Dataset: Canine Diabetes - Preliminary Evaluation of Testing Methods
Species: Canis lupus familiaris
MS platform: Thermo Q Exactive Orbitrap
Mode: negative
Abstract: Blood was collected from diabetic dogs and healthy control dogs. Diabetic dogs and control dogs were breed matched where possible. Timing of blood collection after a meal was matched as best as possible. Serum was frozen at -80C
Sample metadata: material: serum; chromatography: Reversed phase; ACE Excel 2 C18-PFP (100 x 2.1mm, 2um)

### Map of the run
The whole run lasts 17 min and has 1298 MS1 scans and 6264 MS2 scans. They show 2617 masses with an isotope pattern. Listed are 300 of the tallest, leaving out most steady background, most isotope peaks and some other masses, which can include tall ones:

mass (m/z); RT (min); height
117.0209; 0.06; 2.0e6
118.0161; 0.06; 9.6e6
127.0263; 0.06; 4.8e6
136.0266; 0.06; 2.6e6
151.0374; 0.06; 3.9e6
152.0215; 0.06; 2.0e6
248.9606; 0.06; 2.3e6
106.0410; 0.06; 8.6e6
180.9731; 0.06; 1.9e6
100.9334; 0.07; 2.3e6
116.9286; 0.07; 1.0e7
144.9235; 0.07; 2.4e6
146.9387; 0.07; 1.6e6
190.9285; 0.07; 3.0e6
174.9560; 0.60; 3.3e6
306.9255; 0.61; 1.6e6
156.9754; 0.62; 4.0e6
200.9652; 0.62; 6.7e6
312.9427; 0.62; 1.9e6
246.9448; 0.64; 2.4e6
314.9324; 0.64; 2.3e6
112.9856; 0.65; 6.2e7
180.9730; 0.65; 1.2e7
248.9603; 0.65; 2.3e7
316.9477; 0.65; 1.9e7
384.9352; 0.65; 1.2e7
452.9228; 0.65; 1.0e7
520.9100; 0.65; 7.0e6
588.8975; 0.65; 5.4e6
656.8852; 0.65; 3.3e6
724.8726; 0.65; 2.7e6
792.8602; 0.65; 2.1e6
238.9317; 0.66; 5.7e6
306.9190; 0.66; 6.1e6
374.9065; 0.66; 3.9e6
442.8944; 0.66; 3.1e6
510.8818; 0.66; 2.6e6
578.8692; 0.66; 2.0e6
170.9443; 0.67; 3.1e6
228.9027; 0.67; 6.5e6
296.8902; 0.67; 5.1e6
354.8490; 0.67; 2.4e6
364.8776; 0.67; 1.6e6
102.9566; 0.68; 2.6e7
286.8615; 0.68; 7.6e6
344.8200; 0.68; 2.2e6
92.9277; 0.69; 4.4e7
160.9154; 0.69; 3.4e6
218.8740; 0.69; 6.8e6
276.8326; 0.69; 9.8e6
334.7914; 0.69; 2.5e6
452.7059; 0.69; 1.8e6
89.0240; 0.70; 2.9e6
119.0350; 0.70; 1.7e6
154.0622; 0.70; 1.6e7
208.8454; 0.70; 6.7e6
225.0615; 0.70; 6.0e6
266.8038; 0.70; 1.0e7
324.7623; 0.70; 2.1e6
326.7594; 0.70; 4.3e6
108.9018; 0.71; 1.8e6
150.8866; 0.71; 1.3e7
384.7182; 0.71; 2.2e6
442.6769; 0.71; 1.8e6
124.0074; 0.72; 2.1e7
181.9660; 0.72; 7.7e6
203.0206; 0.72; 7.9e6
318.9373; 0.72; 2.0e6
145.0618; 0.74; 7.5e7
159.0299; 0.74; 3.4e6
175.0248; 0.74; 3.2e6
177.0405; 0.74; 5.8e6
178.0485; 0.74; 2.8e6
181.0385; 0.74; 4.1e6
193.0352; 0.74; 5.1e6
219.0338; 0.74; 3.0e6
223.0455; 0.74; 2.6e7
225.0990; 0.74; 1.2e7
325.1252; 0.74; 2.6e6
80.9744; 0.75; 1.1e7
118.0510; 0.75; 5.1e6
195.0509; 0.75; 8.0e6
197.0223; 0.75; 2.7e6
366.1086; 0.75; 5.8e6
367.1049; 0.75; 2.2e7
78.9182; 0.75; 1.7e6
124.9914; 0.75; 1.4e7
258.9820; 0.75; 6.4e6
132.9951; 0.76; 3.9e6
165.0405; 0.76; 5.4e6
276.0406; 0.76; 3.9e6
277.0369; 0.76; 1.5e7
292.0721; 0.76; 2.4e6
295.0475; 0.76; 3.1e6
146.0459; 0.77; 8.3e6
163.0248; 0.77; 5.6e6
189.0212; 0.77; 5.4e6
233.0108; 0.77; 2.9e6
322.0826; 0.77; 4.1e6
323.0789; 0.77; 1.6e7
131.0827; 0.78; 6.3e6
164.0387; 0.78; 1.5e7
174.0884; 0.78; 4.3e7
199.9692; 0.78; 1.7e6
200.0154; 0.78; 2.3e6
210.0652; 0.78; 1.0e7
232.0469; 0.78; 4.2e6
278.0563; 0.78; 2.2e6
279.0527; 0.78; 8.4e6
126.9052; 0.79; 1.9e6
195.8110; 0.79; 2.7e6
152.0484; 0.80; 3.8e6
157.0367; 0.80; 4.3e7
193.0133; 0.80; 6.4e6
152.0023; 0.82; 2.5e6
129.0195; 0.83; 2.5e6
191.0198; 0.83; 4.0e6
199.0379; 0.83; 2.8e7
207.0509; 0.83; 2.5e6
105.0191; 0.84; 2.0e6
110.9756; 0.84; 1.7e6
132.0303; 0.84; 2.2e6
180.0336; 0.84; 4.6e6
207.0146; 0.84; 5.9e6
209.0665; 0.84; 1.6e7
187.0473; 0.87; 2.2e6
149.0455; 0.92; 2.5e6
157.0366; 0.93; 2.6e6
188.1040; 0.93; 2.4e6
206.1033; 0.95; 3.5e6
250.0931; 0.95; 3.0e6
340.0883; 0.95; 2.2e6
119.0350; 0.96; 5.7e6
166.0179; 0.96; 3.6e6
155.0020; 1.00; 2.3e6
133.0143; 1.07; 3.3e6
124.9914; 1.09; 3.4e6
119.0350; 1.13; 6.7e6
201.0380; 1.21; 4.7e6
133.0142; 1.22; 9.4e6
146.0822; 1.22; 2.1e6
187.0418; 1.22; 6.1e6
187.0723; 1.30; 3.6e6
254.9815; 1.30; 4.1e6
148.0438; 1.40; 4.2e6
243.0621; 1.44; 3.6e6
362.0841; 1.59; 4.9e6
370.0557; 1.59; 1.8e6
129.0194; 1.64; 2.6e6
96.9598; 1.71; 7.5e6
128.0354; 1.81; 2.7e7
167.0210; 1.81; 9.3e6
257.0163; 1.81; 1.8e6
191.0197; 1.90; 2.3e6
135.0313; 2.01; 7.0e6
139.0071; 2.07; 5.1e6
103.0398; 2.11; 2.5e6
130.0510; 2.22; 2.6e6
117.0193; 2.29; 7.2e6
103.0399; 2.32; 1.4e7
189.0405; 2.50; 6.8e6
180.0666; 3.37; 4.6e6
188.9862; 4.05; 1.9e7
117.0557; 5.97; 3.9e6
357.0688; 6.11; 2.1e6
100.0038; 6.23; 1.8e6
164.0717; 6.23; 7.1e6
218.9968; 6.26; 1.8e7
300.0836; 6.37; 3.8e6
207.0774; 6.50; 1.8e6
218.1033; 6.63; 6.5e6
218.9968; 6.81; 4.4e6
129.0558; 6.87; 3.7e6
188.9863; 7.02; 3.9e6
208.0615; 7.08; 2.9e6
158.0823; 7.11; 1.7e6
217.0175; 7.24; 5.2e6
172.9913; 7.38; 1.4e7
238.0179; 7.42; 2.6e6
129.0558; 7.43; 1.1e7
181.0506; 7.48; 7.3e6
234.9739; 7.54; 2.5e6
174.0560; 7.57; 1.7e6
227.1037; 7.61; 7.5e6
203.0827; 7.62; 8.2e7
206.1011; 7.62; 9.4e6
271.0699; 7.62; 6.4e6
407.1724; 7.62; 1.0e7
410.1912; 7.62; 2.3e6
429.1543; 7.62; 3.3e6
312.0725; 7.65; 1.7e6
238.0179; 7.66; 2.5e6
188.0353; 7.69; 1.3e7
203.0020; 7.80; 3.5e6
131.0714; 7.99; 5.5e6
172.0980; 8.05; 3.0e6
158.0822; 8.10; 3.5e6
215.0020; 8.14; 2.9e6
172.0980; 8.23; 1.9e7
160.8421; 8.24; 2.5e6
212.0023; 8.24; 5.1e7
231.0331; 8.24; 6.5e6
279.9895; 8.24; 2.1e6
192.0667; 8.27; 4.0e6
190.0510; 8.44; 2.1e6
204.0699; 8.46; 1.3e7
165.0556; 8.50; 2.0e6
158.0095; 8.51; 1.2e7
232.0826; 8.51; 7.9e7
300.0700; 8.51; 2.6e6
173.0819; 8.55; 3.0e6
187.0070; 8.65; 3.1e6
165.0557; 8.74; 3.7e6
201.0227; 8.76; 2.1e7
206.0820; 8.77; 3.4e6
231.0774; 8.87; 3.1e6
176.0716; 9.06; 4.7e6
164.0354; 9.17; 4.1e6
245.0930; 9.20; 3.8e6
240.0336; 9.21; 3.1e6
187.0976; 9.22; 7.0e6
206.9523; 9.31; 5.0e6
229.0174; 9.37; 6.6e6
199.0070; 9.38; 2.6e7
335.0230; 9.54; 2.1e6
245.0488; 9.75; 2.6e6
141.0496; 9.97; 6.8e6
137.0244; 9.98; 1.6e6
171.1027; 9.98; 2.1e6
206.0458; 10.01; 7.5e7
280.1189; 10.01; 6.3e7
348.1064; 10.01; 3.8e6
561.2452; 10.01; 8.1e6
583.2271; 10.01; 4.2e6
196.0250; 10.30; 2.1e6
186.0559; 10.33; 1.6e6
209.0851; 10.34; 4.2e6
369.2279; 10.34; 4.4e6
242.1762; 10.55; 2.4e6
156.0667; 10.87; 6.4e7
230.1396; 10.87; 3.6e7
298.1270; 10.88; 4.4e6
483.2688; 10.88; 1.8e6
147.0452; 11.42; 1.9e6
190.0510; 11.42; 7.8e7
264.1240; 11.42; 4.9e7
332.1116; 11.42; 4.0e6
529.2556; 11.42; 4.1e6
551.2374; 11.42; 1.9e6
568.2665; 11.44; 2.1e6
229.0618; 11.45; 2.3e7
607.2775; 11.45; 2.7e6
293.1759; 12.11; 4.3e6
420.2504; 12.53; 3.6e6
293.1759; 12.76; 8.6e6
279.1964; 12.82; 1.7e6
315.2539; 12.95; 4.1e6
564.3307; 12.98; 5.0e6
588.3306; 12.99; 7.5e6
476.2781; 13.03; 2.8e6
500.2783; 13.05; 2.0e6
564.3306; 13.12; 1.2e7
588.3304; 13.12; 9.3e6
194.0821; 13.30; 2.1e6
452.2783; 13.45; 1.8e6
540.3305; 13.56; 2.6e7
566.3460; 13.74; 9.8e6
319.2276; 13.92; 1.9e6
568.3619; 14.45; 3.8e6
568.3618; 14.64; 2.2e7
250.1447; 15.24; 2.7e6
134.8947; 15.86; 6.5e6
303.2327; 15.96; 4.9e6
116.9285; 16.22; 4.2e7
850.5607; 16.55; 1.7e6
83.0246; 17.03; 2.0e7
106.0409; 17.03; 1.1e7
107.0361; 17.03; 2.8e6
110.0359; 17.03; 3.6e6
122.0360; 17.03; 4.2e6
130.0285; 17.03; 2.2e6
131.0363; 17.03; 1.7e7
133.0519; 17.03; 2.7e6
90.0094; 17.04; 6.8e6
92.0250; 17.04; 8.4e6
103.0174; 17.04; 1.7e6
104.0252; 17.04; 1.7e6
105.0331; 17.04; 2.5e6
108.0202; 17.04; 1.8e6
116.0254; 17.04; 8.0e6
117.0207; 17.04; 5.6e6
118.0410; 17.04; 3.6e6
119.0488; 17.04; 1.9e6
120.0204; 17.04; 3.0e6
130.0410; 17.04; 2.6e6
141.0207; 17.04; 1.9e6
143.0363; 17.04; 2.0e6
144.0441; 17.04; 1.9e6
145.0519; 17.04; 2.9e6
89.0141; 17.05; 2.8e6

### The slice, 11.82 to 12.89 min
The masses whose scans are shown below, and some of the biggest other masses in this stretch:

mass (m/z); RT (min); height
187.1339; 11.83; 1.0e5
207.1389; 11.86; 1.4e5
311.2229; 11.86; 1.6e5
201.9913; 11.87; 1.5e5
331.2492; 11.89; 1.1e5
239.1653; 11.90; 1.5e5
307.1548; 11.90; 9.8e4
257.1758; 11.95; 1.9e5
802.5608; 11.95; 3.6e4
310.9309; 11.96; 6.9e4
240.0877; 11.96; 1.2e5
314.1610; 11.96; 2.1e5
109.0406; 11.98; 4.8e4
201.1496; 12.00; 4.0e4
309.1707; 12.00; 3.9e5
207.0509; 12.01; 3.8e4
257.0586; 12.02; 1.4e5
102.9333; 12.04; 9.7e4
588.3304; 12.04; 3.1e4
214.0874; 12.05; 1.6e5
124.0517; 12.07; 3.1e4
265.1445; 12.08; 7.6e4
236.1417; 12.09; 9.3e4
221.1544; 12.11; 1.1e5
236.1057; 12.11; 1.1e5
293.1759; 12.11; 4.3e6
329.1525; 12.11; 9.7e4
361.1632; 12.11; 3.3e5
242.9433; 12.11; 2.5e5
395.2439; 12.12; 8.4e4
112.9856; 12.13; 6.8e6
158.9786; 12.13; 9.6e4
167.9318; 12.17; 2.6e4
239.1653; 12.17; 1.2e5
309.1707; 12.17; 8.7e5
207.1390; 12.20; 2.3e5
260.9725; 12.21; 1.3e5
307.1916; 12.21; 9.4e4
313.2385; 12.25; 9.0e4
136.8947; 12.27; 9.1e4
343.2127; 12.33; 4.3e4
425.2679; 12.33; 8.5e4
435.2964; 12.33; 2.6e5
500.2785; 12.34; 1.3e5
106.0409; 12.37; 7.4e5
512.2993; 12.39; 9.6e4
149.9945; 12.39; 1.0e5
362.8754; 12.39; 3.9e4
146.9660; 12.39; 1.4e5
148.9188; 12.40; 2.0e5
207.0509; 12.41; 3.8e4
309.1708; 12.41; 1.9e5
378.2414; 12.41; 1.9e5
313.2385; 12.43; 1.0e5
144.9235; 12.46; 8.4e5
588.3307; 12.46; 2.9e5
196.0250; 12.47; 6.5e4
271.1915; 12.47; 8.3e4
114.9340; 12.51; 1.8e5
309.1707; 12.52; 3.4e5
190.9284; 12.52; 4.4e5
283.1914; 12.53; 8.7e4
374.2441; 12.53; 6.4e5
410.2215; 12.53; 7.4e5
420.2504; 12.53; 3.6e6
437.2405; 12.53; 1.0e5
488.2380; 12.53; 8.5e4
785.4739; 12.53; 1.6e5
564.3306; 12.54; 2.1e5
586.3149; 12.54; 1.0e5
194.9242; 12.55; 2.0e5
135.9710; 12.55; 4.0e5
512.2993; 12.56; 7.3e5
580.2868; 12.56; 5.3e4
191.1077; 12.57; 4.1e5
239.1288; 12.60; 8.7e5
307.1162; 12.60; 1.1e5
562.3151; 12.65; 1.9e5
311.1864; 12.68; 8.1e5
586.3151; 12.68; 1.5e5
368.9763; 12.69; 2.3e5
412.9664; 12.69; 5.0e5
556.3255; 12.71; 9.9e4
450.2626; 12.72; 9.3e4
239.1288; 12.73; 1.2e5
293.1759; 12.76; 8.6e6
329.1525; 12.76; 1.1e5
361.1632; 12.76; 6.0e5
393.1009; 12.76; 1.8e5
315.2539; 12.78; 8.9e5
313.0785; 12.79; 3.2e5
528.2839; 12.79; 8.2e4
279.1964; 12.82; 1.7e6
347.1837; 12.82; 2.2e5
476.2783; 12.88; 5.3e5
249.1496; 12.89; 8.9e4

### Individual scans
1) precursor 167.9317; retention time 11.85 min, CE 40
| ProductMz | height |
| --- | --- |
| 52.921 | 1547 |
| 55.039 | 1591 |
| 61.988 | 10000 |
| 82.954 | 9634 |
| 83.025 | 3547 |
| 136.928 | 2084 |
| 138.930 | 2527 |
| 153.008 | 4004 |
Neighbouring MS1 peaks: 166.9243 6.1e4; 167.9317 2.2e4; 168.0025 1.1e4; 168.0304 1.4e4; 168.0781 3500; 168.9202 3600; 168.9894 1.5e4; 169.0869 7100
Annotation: Likely inorganic or metal-containing ion. Estimated probability 0.80. The spectrum may be mixed.

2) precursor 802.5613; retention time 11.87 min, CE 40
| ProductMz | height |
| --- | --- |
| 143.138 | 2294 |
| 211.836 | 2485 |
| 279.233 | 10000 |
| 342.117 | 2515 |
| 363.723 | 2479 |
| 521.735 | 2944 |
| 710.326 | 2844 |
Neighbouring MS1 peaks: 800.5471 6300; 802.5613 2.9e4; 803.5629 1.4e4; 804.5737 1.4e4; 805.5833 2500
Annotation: A weak lead: PC 34:2, C42H80NO8P, [M+HCOO]-. Some main peaks are unassigned, so the spectrum may be mixed.

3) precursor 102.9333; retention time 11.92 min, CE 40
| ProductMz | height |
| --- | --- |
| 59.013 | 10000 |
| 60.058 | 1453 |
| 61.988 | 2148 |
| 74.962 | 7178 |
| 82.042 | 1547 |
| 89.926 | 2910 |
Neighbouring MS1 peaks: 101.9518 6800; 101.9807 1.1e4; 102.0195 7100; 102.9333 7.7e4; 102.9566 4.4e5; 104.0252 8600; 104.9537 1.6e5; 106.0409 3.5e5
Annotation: Likely inorganic or metal-containing ion. Estimated probability 0.80. The spectrum may be mixed.

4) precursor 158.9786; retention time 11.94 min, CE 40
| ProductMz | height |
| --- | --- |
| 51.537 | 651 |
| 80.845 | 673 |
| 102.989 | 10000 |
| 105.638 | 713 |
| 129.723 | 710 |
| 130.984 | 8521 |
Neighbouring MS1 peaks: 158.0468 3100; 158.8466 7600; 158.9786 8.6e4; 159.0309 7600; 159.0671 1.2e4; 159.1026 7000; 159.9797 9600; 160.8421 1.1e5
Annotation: Probably not a sample metabolite as such: magnesium adduct ion, MgC3H3O6-. This scan alone may not settle the call. Estimated probability 0.84.

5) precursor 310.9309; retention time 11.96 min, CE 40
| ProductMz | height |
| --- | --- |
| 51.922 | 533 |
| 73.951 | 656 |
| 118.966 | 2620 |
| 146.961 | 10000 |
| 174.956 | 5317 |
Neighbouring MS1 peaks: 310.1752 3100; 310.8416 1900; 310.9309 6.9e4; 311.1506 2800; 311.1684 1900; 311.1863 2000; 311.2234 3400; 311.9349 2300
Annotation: Likely inorganic or metal-containing ion. This scan alone may not settle the call. Estimated probability 0.78.

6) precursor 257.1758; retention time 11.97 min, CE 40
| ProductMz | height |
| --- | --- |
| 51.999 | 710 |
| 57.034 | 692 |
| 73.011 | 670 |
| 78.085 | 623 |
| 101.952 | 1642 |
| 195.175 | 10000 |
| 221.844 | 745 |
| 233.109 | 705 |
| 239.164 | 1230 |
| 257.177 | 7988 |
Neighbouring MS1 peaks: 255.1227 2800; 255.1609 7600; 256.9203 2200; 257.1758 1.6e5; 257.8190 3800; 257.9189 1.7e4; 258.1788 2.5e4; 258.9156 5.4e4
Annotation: Ion C14H25O4-, likely [M-H]- of C14H26O4; structure open. Estimated probability 0.81. Class: Fatty Acyls. This scan alone may not settle the call.
Ranked candidates for C14H26O4 [M-H]-:
- Tetradecanedioic acid, O=C(O)CCCCCCCCCCCCC(=O)O 0.27
- other 0.73
Peak assignments:
- 57.034 = C3H5O-
- 195.175 = C13H23O- (CH2O3 lost)
- 257.177 = precursor

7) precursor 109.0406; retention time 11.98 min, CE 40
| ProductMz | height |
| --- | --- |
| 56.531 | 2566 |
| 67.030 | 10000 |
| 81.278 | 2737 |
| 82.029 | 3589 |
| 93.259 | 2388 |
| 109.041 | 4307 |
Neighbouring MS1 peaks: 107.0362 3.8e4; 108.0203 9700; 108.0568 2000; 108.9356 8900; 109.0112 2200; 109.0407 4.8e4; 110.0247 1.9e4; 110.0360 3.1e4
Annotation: Ion C5H5N2O-, likely [M-H]- of C5H6N2O; structure open. Estimated probability 0.98.
Ranked candidates for C5H6N2O [M-H]-:
- N-[(Z)-2-cyanoethenyl]acetamide, CC(=O)NC=CC#N 0.31
- N-(1-cyanoethenyl)acetamide, C=C(C#N)NC(C)=O 0.12
- 1-Acetylimidazole, CC(=O)n1ccnc1 0.04
- other 0.53
Peak assignments:
- 67.030 = C3H3N2- (C2H2O lost)
- 82.029 = C4H4NO- (HCN lost)
- 109.041 = precursor

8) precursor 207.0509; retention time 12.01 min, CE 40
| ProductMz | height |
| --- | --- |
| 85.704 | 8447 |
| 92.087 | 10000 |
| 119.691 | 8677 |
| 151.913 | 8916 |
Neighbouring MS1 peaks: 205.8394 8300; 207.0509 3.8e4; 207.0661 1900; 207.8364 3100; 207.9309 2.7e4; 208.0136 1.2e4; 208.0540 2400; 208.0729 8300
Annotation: Ion formula C7H11O7-; adduct and structure open. This scan alone may not settle the call. Some main peaks are unassigned, so the spectrum may be mixed.

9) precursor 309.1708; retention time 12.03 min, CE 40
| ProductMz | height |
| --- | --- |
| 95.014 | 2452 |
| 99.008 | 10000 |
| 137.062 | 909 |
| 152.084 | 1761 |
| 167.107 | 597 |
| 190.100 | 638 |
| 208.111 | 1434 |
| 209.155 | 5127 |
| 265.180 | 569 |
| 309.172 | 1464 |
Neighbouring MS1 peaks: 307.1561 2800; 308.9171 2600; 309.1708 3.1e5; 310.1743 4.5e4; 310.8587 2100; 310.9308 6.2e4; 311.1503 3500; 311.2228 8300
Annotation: Ion formula C17H25O5-; adduct and structure open. Estimated probability 1.00.
Peak assignments:
- 95.014 = C5H3O2-
- 99.008 = C4H3O3-
- 137.062 = C8H9O2-
- 152.084 = C9H12O2-•
- 167.107 = C10H15O2-
- 208.111 = C12H16O3-•
- 209.155 = C13H21O2-
- 265.180 = C16H25O3- (CO2 lost)
- 309.172 = precursor

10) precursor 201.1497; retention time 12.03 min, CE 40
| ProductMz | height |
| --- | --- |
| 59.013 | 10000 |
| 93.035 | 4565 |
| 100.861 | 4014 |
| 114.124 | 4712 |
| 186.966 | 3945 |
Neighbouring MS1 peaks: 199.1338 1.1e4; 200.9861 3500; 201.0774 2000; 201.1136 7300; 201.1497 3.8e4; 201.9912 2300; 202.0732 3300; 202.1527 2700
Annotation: Ion formula C11H21O3-; adduct and structure open. Estimated probability 0.96.
Peak assignments:
- 59.013 = C2H3O2-
- 93.035 = C6H5O-

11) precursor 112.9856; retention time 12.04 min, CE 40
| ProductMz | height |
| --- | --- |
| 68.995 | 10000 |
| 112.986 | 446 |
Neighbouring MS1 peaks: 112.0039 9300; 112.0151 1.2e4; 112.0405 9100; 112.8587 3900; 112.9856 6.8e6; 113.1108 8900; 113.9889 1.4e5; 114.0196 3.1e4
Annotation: Likely Trifluoroacetic acid, O=C(O)C(F)(F)F (C2HF3O2, [M-H]-). Estimated probability 0.77. Class: Carboxylic acids and derivatives. This scan alone may not settle the call.
Ranked candidates for C2HF3O2 [M-H]-:
- Trifluoroacetic acid, O=C(O)C(F)(F)F 0.77
- other 0.23
Peak assignments:
- 68.995 = CF3- (CO2 lost)
- 112.986 = precursor

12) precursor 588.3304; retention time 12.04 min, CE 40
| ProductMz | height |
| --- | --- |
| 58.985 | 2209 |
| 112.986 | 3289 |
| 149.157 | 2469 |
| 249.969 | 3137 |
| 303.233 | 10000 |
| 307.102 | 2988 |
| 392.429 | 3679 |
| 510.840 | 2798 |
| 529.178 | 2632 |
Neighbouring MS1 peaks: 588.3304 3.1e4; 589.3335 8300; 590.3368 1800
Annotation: Probably LPC 20:4, C28H50NO7P, as [M+HCOO]-. Some main peaks are unassigned, so the spectrum may be mixed.

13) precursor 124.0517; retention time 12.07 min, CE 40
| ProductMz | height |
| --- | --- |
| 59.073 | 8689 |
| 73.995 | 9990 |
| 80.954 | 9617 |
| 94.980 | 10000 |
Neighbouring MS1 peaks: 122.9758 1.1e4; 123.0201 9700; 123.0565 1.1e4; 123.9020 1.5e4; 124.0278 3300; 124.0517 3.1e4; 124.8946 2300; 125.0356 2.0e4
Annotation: Best ion formula, uncertain: C5H6N3O-.

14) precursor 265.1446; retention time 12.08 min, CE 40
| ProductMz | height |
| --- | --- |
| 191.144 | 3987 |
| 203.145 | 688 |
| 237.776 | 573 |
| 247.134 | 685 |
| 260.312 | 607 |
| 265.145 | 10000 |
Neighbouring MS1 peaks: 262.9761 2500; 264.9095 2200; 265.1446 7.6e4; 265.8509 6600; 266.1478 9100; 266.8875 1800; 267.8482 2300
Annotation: Ion C15H21O4-, likely [M-H]- of C15H22O4; structure open. Estimated probability 0.88. Class: Prenol lipids.
Peak assignments:
- 191.144 = C13H19O- (C2H2O3 lost)
- 203.145 = C14H19O- (CH2O3 lost)
- 247.134 = C15H19O3- (H2O lost)
- 265.145 = precursor

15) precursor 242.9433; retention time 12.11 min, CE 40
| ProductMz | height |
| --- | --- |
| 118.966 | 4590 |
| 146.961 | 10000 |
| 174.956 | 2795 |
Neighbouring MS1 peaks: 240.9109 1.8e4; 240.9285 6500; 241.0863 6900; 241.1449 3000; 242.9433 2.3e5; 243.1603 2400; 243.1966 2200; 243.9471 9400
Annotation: Likely inorganic or metal-containing ion. This scan alone may not settle the call. Estimated probability 0.78.

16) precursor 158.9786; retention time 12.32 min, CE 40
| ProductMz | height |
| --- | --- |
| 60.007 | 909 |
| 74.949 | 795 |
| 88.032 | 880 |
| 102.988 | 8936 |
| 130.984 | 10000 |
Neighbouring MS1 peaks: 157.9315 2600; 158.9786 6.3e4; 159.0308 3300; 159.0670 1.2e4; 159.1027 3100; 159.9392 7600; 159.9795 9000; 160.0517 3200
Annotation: Probably not a sample metabolite as such: magnesium adduct ion, MgC3H3O6-. This scan alone may not settle the call. Estimated probability 0.84.

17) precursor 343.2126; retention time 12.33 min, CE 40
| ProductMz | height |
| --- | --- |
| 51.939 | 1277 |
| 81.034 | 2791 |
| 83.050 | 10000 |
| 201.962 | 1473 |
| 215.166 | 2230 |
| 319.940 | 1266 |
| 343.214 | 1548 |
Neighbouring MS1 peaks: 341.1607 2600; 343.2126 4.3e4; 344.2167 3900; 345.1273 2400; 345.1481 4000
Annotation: Ion C18H31O6-, likely [M-H]- of C18H32O6; structure open. Estimated probability 0.97.
Ranked candidates for C18H32O6 [M-H]-:
- O=C(O)CCCCCCCCCCCOC(=O)CCCCC(=O)O (in silico) 0.16
- other 0.84
Peak assignments:
- 81.034 = C5H5O-
- 83.050 = C5H7O-
- 215.166 = C12H23O3-
- 343.214 = precursor

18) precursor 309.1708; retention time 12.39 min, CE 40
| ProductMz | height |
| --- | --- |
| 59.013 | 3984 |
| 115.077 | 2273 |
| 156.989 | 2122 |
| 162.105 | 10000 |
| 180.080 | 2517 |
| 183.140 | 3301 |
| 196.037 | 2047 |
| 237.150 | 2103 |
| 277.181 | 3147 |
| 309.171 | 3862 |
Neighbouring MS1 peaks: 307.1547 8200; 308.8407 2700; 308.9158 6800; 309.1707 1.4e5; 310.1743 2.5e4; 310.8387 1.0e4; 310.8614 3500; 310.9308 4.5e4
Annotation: Best ion formula, uncertain: C17H25O5-. Estimated probability 0.78.
Peak assignments:
- 59.013 = C2H3O2-
- 115.077 = C6H11O2-
- 162.105 = C11H14O-•
- 180.080 = C10H12O3-•
- 183.140 = C11H19O2-
- 196.037 = C9H8O5-•
- 237.150 = C14H21O3- (C3H4O2 lost)
- 309.171 = precursor

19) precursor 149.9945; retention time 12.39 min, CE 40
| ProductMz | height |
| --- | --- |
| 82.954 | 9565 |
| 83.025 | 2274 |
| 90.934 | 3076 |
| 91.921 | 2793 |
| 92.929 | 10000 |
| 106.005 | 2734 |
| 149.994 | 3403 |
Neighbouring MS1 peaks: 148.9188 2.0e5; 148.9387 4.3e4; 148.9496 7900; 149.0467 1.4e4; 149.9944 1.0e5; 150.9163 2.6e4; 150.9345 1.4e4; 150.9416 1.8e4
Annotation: Likely inorganic or metal-containing ion. Estimated probability 0.80.

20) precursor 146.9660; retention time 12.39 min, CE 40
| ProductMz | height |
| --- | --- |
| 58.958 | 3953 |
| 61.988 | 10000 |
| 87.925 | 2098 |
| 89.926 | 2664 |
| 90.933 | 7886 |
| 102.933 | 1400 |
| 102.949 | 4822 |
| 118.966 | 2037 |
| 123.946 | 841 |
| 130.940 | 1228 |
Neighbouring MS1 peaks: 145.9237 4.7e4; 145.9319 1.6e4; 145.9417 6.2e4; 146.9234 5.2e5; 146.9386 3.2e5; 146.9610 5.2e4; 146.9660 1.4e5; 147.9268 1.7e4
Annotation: Likely inorganic or metal-containing ion. Estimated probability 0.80. The spectrum may be mixed.

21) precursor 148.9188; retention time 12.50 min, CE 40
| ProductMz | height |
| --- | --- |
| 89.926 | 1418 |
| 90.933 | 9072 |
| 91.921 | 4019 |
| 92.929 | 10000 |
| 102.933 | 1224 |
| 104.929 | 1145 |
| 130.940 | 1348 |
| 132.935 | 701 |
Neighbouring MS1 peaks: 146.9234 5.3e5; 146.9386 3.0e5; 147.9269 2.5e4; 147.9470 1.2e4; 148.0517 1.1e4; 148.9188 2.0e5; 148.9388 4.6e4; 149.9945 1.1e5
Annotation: Likely inorganic or metal-containing ion. Estimated probability 0.80.

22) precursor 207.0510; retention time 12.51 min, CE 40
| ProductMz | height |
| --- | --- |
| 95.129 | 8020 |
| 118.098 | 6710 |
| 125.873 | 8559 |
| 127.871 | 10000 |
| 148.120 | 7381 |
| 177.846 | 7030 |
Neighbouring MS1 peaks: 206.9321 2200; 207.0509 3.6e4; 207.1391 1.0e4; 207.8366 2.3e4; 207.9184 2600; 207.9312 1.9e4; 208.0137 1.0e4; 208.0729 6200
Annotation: Best ion formula, uncertain: C7H11O7-. Some main peaks are unassigned, so the spectrum may be mixed.

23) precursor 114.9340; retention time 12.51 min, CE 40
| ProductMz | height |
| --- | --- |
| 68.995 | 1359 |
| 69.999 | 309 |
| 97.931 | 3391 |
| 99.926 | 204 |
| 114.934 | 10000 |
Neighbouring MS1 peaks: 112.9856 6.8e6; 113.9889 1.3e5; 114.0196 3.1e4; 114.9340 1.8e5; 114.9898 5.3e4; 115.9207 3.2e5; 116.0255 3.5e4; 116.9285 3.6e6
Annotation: Likely inorganic or metal-containing ion. Estimated probability 0.80.

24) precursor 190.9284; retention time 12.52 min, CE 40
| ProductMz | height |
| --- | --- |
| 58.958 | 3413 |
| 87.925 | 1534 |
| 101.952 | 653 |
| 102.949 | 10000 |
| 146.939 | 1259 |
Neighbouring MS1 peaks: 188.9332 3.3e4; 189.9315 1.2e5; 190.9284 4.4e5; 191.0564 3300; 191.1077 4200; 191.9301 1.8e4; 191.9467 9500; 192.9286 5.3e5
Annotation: Likely inorganic or metal-containing ion. Estimated probability 0.80.

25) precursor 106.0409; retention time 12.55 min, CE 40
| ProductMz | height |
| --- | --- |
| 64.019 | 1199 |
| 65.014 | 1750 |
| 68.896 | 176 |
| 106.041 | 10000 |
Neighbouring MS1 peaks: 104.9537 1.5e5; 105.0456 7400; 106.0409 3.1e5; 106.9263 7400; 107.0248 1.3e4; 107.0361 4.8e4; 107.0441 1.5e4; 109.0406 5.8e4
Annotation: Ion C5H4N3-, likely [M-H]- of C5H5N3; structure open. Estimated probability 0.95.
Peak assignments:
- 64.019 = C4H2N- (CH2N2 lost)
- 65.014 = C3HN2- (C2H3N lost)
- 106.041 = precursor

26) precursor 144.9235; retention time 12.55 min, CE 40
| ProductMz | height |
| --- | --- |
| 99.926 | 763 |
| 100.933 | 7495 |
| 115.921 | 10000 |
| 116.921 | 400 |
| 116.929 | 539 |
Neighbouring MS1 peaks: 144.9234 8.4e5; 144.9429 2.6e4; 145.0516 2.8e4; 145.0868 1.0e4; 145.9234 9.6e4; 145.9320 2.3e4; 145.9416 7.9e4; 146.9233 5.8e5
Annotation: Likely inorganic or metal-containing ion. Estimated probability 0.80.

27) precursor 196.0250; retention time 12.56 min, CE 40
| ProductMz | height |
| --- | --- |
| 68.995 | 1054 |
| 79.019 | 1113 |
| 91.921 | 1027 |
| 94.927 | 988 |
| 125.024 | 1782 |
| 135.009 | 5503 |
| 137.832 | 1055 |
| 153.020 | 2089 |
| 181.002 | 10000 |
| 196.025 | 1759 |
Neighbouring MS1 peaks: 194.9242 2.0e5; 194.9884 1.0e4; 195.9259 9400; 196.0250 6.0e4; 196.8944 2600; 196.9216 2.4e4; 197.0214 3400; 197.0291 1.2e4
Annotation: Tentatively 5-Nitrovanillin, COc1cc(C=O)cc([N+](=O)[O-])c1O or a related isomer (C8H7NO5, [M-H]-). Estimated probability 0.50.
Ranked candidates for C8H7NO5 [M-H]-:
- 5-Nitrovanillin, COc1cc(C=O)cc([N+](=O)[O-])c1O 0.43
- other 0.57
Peak assignments:
- 79.019 = C5H3O-
- 125.024 = C6H5O3- (C2HNO2 lost)
- 153.020 = C7H5O4- (HNCO lost)
- 196.025 = precursor

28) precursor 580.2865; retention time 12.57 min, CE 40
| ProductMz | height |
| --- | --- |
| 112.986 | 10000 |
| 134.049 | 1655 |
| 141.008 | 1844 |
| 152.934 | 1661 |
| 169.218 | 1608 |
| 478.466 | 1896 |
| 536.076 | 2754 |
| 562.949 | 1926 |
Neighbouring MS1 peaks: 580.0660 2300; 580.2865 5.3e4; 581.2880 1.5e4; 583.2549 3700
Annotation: Best ion formula, uncertain: C24H48NNaO11P-. This ion alone may not settle the call. Estimated probability 0.77.
Peak assignments:
- 112.986 = C2H2NaO4-

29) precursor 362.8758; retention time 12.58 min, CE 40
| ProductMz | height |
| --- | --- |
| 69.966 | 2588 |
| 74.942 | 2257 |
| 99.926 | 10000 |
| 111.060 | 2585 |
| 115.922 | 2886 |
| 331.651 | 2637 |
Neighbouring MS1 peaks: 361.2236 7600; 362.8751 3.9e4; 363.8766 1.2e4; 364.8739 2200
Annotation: Likely inorganic or metal-containing ion. Estimated probability 0.65.

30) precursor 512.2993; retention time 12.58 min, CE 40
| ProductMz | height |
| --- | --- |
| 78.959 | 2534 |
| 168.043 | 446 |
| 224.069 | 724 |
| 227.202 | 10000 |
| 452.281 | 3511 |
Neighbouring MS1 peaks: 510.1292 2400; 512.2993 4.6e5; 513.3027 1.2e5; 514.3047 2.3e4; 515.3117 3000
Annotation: lysophosphatidylcholine; LPC 14:0; C22H46NO7P; [M+HCOO]-.
Peak assignments:
- 78.959 = O3P-
- 168.043 = C4H11NO4P-
- 224.069 = C7H15NO5P-
- 227.202 = C14H27O2-

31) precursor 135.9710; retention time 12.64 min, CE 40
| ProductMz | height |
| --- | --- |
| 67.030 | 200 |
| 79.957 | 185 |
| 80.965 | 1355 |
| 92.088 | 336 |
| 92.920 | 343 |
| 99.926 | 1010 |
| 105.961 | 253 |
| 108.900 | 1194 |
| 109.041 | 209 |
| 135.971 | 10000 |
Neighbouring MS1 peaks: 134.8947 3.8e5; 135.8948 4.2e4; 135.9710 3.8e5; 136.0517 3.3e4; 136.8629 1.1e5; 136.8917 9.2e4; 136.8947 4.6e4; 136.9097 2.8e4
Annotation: Ion C2H2NO4S-, likely [M-H]- of C2H3NO4S; structure open.

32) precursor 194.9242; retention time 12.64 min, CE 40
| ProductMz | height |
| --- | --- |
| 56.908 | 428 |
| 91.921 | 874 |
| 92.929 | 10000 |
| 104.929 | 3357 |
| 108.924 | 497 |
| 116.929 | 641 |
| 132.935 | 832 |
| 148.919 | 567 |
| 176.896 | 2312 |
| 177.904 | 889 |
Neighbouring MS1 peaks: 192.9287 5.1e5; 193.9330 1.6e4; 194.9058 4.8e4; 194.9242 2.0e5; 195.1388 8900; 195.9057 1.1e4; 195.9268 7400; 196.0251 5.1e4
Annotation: Likely inorganic or metal-containing ion. Estimated probability 0.80.

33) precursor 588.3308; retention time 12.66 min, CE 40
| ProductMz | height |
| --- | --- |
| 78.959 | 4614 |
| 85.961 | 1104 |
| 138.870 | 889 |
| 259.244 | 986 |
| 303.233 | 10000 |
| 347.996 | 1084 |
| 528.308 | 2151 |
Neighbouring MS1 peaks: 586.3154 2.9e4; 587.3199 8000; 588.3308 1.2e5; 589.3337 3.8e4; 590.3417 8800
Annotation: Level 3: LPC 20:4 | C28H50NO7P | [M+HCOO]-.
Peak assignments:
- 78.959 = O3P-
- 259.244 = C19H31-
- 303.233 = C20H31O2-

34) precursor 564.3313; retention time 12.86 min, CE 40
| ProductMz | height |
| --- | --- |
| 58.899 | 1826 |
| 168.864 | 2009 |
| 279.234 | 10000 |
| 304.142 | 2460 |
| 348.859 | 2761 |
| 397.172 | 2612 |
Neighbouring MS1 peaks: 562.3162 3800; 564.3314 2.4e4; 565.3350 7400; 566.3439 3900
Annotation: Ion formula C27H51NO9P-; adduct and structure open. This scan alone may not settle the call.

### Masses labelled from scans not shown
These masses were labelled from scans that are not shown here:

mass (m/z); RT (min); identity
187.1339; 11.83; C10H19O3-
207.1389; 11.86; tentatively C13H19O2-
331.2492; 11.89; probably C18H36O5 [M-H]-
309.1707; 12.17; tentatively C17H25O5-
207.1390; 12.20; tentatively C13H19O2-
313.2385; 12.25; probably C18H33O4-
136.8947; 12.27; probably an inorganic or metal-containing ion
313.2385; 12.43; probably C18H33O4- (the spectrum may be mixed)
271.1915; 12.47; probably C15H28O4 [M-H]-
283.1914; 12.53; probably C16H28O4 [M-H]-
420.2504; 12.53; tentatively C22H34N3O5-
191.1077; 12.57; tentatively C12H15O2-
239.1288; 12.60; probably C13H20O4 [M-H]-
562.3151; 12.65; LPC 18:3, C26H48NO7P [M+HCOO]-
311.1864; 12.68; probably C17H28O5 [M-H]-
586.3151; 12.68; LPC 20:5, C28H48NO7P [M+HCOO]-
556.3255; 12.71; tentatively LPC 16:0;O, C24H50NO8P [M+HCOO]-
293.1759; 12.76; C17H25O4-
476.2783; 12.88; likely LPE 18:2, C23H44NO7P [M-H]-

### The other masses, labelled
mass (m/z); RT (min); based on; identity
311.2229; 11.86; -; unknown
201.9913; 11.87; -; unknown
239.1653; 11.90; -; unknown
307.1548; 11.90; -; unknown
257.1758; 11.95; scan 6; probably C14H26O4 [M-H]-
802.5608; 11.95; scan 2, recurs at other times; tentatively PC 34:2, C42H80NO8P [M+HCOO]- (the spectrum may be mixed) (perhaps background, or a peak's tail)
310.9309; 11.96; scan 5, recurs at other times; probably an inorganic or metal-containing ion (perhaps background, or a peak's tail)
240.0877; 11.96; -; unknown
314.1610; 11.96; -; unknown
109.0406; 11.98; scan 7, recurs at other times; probably C5H6N2O [M-H]- (perhaps background, or a peak's tail)
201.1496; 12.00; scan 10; C11H21O3-
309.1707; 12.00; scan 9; C17H25O5-
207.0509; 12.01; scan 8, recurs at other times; probably C7H11O7- (the spectrum may be mixed) (perhaps background, or a peak's tail)
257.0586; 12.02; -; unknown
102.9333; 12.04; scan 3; probably an inorganic or metal-containing ion
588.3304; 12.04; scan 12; likely LPC 20:4, C28H50NO7P [M+HCOO]- (the spectrum may be mixed)
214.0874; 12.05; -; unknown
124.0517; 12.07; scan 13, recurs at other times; tentatively C5H6N3O- (perhaps background, or a peak's tail)
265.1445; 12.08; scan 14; probably C15H22O4 [M-H]-
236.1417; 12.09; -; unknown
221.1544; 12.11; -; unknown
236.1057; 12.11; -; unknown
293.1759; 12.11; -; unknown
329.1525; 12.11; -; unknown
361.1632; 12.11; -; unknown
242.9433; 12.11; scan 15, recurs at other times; probably an inorganic or metal-containing ion (perhaps background, or a peak's tail)
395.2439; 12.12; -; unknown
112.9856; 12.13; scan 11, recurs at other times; likely Trifluoroacetic acid, C2HF3O2 [M-H]-, usually a lab contaminant (perhaps background, or a peak's tail)
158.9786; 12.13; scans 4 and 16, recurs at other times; probably a magnesium adduct ion (perhaps background, or a peak's tail)
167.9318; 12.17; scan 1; probably an inorganic or metal-containing ion
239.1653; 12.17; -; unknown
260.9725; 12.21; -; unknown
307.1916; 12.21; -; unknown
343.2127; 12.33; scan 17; probably C18H32O6 [M-H]-
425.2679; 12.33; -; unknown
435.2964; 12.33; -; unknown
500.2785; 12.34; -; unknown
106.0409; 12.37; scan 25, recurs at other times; probably C5H5N3 [M-H]- (perhaps background, or a peak's tail)
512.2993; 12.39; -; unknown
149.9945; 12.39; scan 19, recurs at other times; probably an inorganic or metal-containing ion (perhaps background, or a peak's tail)
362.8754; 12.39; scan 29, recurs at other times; probably an inorganic or metal-containing ion (perhaps background, or a peak's tail)
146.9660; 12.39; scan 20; probably an inorganic or metal-containing ion
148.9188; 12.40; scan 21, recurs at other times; probably an inorganic or metal-containing ion (perhaps background, or a peak's tail)
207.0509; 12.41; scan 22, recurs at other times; tentatively C7H11O7- (the spectrum may be mixed) (perhaps background, or a peak's tail)
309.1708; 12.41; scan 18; tentatively C17H25O5-
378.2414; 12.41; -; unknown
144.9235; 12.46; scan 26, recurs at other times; probably an inorganic or metal-containing ion (perhaps background, or a peak's tail)
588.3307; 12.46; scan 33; LPC 20:4, C28H50NO7P [M+HCOO]-
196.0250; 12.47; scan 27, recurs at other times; tentatively 5-Nitrovanillin or an isomer, C8H7NO5 [M-H]- (perhaps background, or a peak's tail)
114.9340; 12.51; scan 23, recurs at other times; probably an inorganic or metal-containing ion (perhaps background, or a peak's tail)
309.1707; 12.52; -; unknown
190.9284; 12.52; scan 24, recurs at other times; probably an inorganic or metal-containing ion (perhaps background, or a peak's tail)
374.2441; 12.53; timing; probably [M-H]- of the molecule that gives 420.2504 (tentatively C21H33N3O3)
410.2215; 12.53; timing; probably [M+Cl]- of the molecule that gives 420.2504 (tentatively C21H33N3O3)
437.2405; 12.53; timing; probably [M+NO3]- of the molecule that gives 420.2504 (tentatively C21H33N3O3)
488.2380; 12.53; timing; probably [M+HCOO+HCOONa]- of the molecule that gives 420.2504 (tentatively C21H33N3O3)
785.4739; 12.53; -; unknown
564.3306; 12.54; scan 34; probably C27H51NO9P-
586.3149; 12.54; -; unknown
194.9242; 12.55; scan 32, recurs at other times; probably an inorganic or metal-containing ion (perhaps background, or a peak's tail)
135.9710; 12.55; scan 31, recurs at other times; probably C2H3NO4S [M-H]- (perhaps background, or a peak's tail)
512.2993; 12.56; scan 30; LPC 14:0, C22H46NO7P [M+HCOO]-
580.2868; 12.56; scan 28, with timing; probably [M+HCOO+HCOONa]- of the molecule that gives 512.2993 (LPC 14:0)
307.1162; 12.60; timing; probably [M-H+HCOONa]- of the molecule that gives 239.1288 (C13H20O4)
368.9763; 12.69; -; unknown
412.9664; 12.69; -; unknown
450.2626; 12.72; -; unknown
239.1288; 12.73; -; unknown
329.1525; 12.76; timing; probably [M+Cl]- of the molecule that gives 293.1759 (C17H26O4)
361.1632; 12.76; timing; probably [M-H+HCOONa]- of the molecule that gives 293.1759 (C17H26O4)
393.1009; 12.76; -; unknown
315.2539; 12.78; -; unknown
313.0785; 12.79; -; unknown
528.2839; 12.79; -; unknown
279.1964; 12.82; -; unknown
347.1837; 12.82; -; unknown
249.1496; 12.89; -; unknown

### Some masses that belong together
- At 12.53 min, 5 masses probably come from one molecule, C21H33N3O3: 420.2504 [M+HCOO]-, 374.2441 [M-H]-, 410.2215 [M+Cl]-, 437.2405 [M+NO3]- and 488.2380 [M+HCOO+HCOONa]-.
- At 12.56 min, 2 masses probably come from one molecule, LPC 14:0 (C22H46NO7P): 512.2993 [M+HCOO]- and 580.2868 [M+HCOO+HCOONa]-.
- At 12.60 min, 2 masses probably come from one molecule, C13H20O4: 239.1288 [M-H]- and 307.1162 [M-H+HCOONa]-.
- At 12.76 min, 3 masses probably come from one molecule, C17H26O4: 293.1759 [M-H]-, 329.1525 [M+Cl]- and 361.1632 [M-H+HCOONa]-.